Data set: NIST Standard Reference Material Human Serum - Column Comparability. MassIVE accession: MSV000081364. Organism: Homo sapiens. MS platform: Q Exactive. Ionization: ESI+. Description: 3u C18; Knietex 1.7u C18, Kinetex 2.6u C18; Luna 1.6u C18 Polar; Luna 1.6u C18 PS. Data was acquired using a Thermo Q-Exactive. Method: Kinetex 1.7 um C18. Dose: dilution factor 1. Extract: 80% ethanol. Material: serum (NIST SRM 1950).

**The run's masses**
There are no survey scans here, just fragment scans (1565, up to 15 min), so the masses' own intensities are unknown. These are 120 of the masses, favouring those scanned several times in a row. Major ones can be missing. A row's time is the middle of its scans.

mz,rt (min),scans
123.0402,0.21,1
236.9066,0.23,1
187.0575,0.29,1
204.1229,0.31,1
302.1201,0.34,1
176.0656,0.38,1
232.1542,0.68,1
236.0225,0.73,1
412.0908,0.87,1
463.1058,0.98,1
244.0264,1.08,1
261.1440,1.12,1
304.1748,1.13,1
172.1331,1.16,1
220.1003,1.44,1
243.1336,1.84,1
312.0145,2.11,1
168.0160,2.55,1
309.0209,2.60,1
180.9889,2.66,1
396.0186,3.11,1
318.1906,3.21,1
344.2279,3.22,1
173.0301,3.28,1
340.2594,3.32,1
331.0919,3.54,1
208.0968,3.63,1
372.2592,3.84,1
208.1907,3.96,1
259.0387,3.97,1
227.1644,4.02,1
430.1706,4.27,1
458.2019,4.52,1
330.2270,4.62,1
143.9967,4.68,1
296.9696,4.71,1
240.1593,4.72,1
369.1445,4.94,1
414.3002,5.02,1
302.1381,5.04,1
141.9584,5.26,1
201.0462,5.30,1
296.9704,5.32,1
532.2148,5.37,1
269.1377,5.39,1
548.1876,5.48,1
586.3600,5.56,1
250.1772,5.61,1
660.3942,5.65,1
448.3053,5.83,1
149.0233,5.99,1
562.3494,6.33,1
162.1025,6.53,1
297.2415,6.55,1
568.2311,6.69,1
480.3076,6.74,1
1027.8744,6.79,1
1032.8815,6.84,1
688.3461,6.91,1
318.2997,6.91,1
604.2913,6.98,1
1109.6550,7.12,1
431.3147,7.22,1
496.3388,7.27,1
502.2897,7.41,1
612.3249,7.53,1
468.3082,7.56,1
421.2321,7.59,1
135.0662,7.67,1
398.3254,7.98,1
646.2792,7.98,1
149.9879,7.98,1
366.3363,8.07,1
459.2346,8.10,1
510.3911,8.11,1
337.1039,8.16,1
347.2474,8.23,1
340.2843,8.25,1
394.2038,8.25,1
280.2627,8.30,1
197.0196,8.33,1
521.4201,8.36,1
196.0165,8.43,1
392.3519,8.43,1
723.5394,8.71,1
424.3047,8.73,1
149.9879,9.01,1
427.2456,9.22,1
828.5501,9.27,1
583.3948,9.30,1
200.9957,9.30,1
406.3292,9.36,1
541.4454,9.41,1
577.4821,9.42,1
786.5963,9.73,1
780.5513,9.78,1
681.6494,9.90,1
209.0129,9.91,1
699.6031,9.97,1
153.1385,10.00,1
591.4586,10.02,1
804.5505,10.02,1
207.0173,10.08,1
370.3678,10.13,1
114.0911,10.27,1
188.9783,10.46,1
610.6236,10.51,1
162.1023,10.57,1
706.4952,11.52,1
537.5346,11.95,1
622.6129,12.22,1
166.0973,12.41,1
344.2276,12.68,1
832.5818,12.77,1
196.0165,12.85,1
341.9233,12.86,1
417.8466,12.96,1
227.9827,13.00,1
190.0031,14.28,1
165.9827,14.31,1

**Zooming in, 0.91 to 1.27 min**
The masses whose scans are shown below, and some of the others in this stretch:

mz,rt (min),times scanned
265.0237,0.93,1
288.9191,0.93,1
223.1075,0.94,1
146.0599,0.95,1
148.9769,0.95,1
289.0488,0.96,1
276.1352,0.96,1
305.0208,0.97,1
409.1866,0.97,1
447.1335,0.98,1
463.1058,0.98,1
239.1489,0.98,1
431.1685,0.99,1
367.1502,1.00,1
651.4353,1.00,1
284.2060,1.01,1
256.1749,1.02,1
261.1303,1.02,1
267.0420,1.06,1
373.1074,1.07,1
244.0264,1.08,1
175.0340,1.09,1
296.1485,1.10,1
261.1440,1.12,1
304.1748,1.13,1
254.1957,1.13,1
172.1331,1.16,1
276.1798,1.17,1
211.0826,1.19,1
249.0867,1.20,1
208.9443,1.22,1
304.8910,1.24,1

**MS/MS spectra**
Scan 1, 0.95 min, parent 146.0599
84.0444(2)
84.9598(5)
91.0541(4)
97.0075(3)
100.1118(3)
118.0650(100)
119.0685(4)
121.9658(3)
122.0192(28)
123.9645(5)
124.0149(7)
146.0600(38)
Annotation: Composition C9H8NO+; not identified further. Class: Indoles and derivatives. Possibly formed in the source.
Fragment ions:
- 146.0600 = precursor
- 118.0650 = C8H8N+ (CO lost)
- 91.0541 = C7H7+ (C2HNO lost)

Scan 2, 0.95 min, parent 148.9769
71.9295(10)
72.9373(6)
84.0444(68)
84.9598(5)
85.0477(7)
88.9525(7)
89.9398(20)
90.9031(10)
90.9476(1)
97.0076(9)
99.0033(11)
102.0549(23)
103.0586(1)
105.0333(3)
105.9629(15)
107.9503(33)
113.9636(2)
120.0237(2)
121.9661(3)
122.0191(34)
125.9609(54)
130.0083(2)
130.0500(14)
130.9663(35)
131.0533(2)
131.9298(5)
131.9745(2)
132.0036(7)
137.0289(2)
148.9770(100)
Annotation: Likely iron adduct ion: FeC2H7NO3+.

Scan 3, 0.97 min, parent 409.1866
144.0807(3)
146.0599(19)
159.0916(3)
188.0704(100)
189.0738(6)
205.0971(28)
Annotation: Composition C22H25N4O4+; not identified further. Class: Indoles and derivatives.
Fragment ions:
- 205.0971 = C11H13N2O2+
- 188.0704 = C11H10NO2+
- 146.0599 = C9H8NO+

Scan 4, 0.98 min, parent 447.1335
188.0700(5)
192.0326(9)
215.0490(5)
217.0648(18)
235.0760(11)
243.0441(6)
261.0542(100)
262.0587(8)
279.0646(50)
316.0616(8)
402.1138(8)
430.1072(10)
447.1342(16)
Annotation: Tentative formulas, best first: C25H20FN2O5+, score 0.13.

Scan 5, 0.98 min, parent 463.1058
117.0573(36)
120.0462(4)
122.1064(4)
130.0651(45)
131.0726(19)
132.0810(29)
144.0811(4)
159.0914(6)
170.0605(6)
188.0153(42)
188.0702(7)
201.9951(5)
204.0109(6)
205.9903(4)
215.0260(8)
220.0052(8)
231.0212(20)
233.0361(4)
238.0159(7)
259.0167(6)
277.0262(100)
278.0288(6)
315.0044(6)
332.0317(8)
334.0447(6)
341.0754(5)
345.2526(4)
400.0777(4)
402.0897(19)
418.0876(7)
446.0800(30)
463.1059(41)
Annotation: Tentative formulas, best first: C14H19N6O12+, score 0.23. Neutral losses: NH3 to 446.0800. Fragments with one fitting formula: 159.0914 C10H11N2+, 132.0810 C9H10N+, 130.0651 C9H8N+.

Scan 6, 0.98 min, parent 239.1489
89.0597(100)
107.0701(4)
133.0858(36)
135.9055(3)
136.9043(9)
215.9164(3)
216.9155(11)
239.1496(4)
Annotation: Composition C10H23O6+; not identified further. Class: Organooxygen compounds. Possibly formed in the source.
Fragment ions:
- 239.1496 = precursor
- 133.0858 = C6H13O3+ (C4H10O3 lost)
- 89.0597 = C4H9O2+ (C6H14O4 lost)

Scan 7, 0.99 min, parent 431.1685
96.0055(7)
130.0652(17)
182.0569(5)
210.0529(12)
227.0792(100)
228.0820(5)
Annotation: Composition C22H24N4NaO4+; not identified further.
Fragment ions:
- 227.0792 = C11H12N2NaO2+
- 210.0529 = C11H9NNaO2+
- 130.0652 = C9H8N+
- 96.0055 = C2H3NNaO2+

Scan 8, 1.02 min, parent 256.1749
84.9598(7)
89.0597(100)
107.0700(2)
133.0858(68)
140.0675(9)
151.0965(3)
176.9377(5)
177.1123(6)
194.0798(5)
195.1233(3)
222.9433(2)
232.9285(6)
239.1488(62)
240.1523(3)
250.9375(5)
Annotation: Likely pentaethylene glycol, OCCOCCOCCOCCOCCO or a close isomer (C10H22O6, [M+NH4]+). Class: Organooxygen compounds.
Fragment ions:
- 239.1488 = C10H23O6+ (NH3 lost)
- 177.1123 = C8H17O4+
- 133.0858 = C6H13O3+
- 89.0597 = C4H9O2+
Possible structures for C10H22O6 [M+NH4]+ (probability):
- 0.45 pentaethylene glycol, OCCOCCOCCOCCOCCO
- 0.55 not listed

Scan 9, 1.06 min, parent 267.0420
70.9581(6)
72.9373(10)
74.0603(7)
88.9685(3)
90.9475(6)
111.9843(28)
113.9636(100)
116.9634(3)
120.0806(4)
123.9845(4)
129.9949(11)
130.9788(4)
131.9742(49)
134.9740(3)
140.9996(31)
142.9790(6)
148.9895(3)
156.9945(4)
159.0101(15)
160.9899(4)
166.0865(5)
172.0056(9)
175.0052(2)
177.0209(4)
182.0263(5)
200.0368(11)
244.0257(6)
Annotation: Likely iron adduct ion: FeC10H15N2O3+.

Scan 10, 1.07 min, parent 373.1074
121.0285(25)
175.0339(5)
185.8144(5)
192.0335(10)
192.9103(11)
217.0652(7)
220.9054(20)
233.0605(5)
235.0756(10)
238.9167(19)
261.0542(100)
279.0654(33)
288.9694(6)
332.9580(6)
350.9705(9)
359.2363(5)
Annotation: Tentative formulas, best first: C23H17O5+, score 0.36.

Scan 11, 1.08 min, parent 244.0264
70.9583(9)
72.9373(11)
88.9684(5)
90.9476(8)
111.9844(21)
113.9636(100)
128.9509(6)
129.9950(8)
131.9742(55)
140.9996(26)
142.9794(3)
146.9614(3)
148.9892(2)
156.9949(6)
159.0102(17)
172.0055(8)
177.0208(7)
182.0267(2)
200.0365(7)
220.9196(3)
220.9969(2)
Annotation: Likely inorganic or metal-containing ion.

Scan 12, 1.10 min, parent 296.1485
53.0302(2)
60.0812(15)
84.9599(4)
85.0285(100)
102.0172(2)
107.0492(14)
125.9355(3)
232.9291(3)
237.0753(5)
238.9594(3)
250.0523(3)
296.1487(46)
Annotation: Composition C15H22NO5+; not identified further. Class: Fatty Acyls.
Fragment ions:
- 296.1487 = precursor
- 237.0753 = C12H13O5+ (C3H9N lost)
- 107.0492 = C7H7O+ (C8H15NO4 lost)
- 85.0285 = C4H5O2+
- 60.0812 = C3H10N+
Possible structures for C15H21NO5 [M+H]+ (probability):
- 0.28 4-hydroxyphenylacetoylcarnitine, C[N+](C)(C)CC(CC(=O)[O-])OC(=O)Cc1ccc(O)cc1
- 0.03 C[N+](C)(C)CC(CC(=O)[O-])OC(=O)Cc1cccc(O)c1 (in silico)
- 0.69 not listed

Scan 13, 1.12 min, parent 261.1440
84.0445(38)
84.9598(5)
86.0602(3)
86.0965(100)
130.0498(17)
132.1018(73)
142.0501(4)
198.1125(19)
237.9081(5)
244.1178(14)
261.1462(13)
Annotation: [M+H]+, C11H20N2O5, CC(C)CC(N=C(O)CCC(N)C(=O)O)C(=O)O, gamma-Glutamylleucine [level 2] No standard was run, so an isomer is possible. Belongs to Carboxylic acids and derivatives.
Fragment ions:
- 261.1462 = precursor
- 244.1178 = C11H18NO5+ (NH3 lost)
- 198.1125 = C10H16NO3+ (CH5NO2 lost)
- 142.0501 = C6H8NO3+ (C5H13NO2 lost)
- 132.1018 = C6H14NO2+ (C5H7NO3 lost)
- 130.0498 = C5H8NO3+ (C6H13NO2 lost)
- 86.0965 = C5H12N+ (C6H9NO5 lost)
- 86.0602 = C4H8NO+ (C7H13NO4 lost)
- 84.0445 = C4H6NO+ (C7H15NO4 lost)

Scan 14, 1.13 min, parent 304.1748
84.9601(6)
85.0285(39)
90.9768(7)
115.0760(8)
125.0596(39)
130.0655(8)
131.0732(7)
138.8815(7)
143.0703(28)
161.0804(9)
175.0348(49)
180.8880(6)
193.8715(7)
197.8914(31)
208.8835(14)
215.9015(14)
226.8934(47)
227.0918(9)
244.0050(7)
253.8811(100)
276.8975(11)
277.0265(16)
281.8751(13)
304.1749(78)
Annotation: Fragments with one fitting formula: 143.0703 C7H11O3+, 130.0655 C9H8N+, 125.0596 C7H9O2+, 115.0760 C6H11O2+, 85.0285 C4H5O2+.

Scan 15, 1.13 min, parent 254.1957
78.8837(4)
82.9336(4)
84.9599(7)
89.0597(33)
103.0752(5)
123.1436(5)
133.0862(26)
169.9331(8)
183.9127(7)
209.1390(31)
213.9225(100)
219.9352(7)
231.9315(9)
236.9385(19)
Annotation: Ion formula probably C11H28NO5+. Much of the strong signal is not assigned to this ion.

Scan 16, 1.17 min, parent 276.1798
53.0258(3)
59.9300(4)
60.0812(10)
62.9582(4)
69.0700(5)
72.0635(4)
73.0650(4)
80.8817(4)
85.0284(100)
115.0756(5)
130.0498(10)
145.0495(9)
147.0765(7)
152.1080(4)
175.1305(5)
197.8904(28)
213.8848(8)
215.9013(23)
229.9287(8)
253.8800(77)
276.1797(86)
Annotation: acylcarnitine; CAR 6:0;O; C13H25NO5; [M+H]+.
Fragment ions:
- 276.1797 = precursor
- 145.0495 = C6H9O4+ (C7H17NO lost)
- 130.0498 = C5H8NO3+ (C8H18O2 lost)
- 115.0756 = C6H11O2+ (C7H15NO3 lost)
- 85.0284 = C4H5O2+ (C9H21NO3 lost)
- 73.0650 = C4H9O+
- 69.0700 = C5H9+
- 60.0812 = C3H10N+

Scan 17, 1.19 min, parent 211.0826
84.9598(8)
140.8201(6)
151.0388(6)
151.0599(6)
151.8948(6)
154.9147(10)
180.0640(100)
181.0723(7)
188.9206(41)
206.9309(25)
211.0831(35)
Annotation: C8H11N4O3+; most likely C8H10N4O3 as [M+H]+. No structure assigned. A better scan would help confirm this.
Fragment ions:
- 211.0831 = precursor
- 181.0723 = C7H9N4O2+ (CH2O lost)
- 180.0640 = C7H8N4O2+•
Possible structures for C8H10N4O3 [M+H]+ (probability):
- 0.13 COn1c(=O)c2c(ncn2C)n(C)c1=O (in silico)
- 0.06 1-methoxy-3,8-dimethyl-7H-purine-2,6-dione, COn1c(=O)c2[nH]c(C)nc2n(C)c1=O
- 0.04 6-methoxy-1,4-dimethylpyrazolo[4,5-d]pyrimidine-5,7-dione, COn1c(=O)c2c(cnn2C)n(C)c1=O
- 0.77 not listed

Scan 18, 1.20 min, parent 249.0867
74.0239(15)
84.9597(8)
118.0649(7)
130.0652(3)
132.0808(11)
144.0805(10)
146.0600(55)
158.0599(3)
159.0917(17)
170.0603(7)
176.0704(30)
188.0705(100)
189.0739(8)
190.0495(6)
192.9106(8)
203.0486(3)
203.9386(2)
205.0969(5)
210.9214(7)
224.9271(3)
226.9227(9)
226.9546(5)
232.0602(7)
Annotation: C12H13N2O4+; most likely C12H12N2O4 as [M+H]+. No structure assigned.
Fragment ions:
- 232.0602 = C12H10NO4+ (NH3 lost)
- 205.0969 = C11H13N2O2+ (CO2 lost)
- 190.0495 = C10H8NO3+ (C2H5NO lost)
- 188.0705 = C11H10NO2+ (CH3NO2 lost)
- 176.0704 = C10H10NO2+ (C2H3NO2 lost)
- 170.0603 = C11H8NO+ (CH5NO3 lost)
- 159.0917 = C10H11N2+ (C2H2O4 lost)
- 146.0600 = C9H8NO+ (C3H5NO3 lost)
- 144.0805 = C10H10N+ (C2H3NO4 lost)
- 132.0808 = C9H10N+ (C3H3NO4 lost)
- 118.0649 = C8H8N+ (C4H5NO4 lost)
- 74.0239 = C2H4NO2+ (C10H9NO2 lost)
Possible structures for C12H12N2O4 [M+H]+ (probability):
- 0.32 3-(2-amino-2-carboxyethyl)indole-1-carboxylic acid, NC(Cc1cn(C(=O)O)c2ccccc12)C(=O)O
- 0.14 2-(carboxyamino)-3-(1H-indol-3-yl)propanoic acid, O=C(O)NC(Cc1c[nH]c2ccccc12)C(=O)O
- 0.54 not listed

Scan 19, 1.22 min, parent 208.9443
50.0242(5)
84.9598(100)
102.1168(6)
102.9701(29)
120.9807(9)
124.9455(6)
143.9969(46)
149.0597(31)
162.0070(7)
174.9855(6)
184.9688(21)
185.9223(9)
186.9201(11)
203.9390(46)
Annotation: Likely inorganic or metal-containing ion.

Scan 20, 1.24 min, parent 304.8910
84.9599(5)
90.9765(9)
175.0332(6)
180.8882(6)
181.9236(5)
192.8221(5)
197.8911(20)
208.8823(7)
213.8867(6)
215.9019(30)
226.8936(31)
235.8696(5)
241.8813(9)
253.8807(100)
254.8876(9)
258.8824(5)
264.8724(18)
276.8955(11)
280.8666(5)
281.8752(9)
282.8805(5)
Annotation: Likely inorganic or metal-containing ion.

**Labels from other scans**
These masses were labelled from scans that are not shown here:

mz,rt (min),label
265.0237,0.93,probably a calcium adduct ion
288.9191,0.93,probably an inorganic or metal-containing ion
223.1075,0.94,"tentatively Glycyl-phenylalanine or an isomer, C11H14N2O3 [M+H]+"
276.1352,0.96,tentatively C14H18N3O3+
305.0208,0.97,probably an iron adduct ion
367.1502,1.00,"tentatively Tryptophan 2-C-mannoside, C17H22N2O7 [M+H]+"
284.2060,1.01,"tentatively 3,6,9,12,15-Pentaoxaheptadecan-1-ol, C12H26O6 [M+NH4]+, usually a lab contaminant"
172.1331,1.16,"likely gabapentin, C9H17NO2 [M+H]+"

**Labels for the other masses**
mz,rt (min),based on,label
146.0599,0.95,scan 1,C9H8NO+
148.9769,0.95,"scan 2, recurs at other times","probably an iron adduct ion (perhaps background, or a peak's tail)"
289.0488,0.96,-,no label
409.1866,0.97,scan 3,C22H25N4O4+
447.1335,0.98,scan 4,no label
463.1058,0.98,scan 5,no label
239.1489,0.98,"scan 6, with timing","probably [M+H]+ of the molecule that gives 256.1749 (likely pentaethylene glycol or an isomer), usually a lab contaminant"
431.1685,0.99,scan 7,C22H24N4NaO4+
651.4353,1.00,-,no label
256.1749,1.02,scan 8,"likely pentaethylene glycol or an isomer, C10H22O6 [M+NH4]+, usually a lab contaminant"
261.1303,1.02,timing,"probably [M+Na]+ of the molecule that gives 256.1749 (likely pentaethylene glycol or an isomer), usually a lab contaminant"
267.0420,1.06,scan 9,probably an iron adduct ion
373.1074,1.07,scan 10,no label
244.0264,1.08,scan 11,probably an inorganic or metal-containing ion
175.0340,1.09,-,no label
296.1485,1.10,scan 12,C15H22NO5+
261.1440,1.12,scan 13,"putatively gamma-Glutamylleucine or an isomer, C11H20N2O5 [M+H]+"
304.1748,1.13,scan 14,no label
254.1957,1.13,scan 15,tentatively C11H28NO5+ (the spectrum may be mixed)
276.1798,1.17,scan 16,"CAR 6:0;O, C13H25NO5 [M+H]+"
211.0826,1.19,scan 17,probably C8H10N4O3 [M+H]+
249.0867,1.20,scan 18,probably C12H12N2O4 [M+H]+
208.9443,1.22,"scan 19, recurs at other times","probably an inorganic or metal-containing ion (perhaps background, or a peak's tail)"
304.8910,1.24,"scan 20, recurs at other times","probably an inorganic or metal-containing ion (perhaps background, or a peak's tail)"

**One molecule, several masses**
- At 1.02 min, 3 masses probably come from one molecule, likely pentaethylene glycol or an isomer (C10H22O6), usually a lab contaminant: 256.1749 [M+NH4]+, 239.1489 [M+H]+ and 261.1303 [M+Na]+.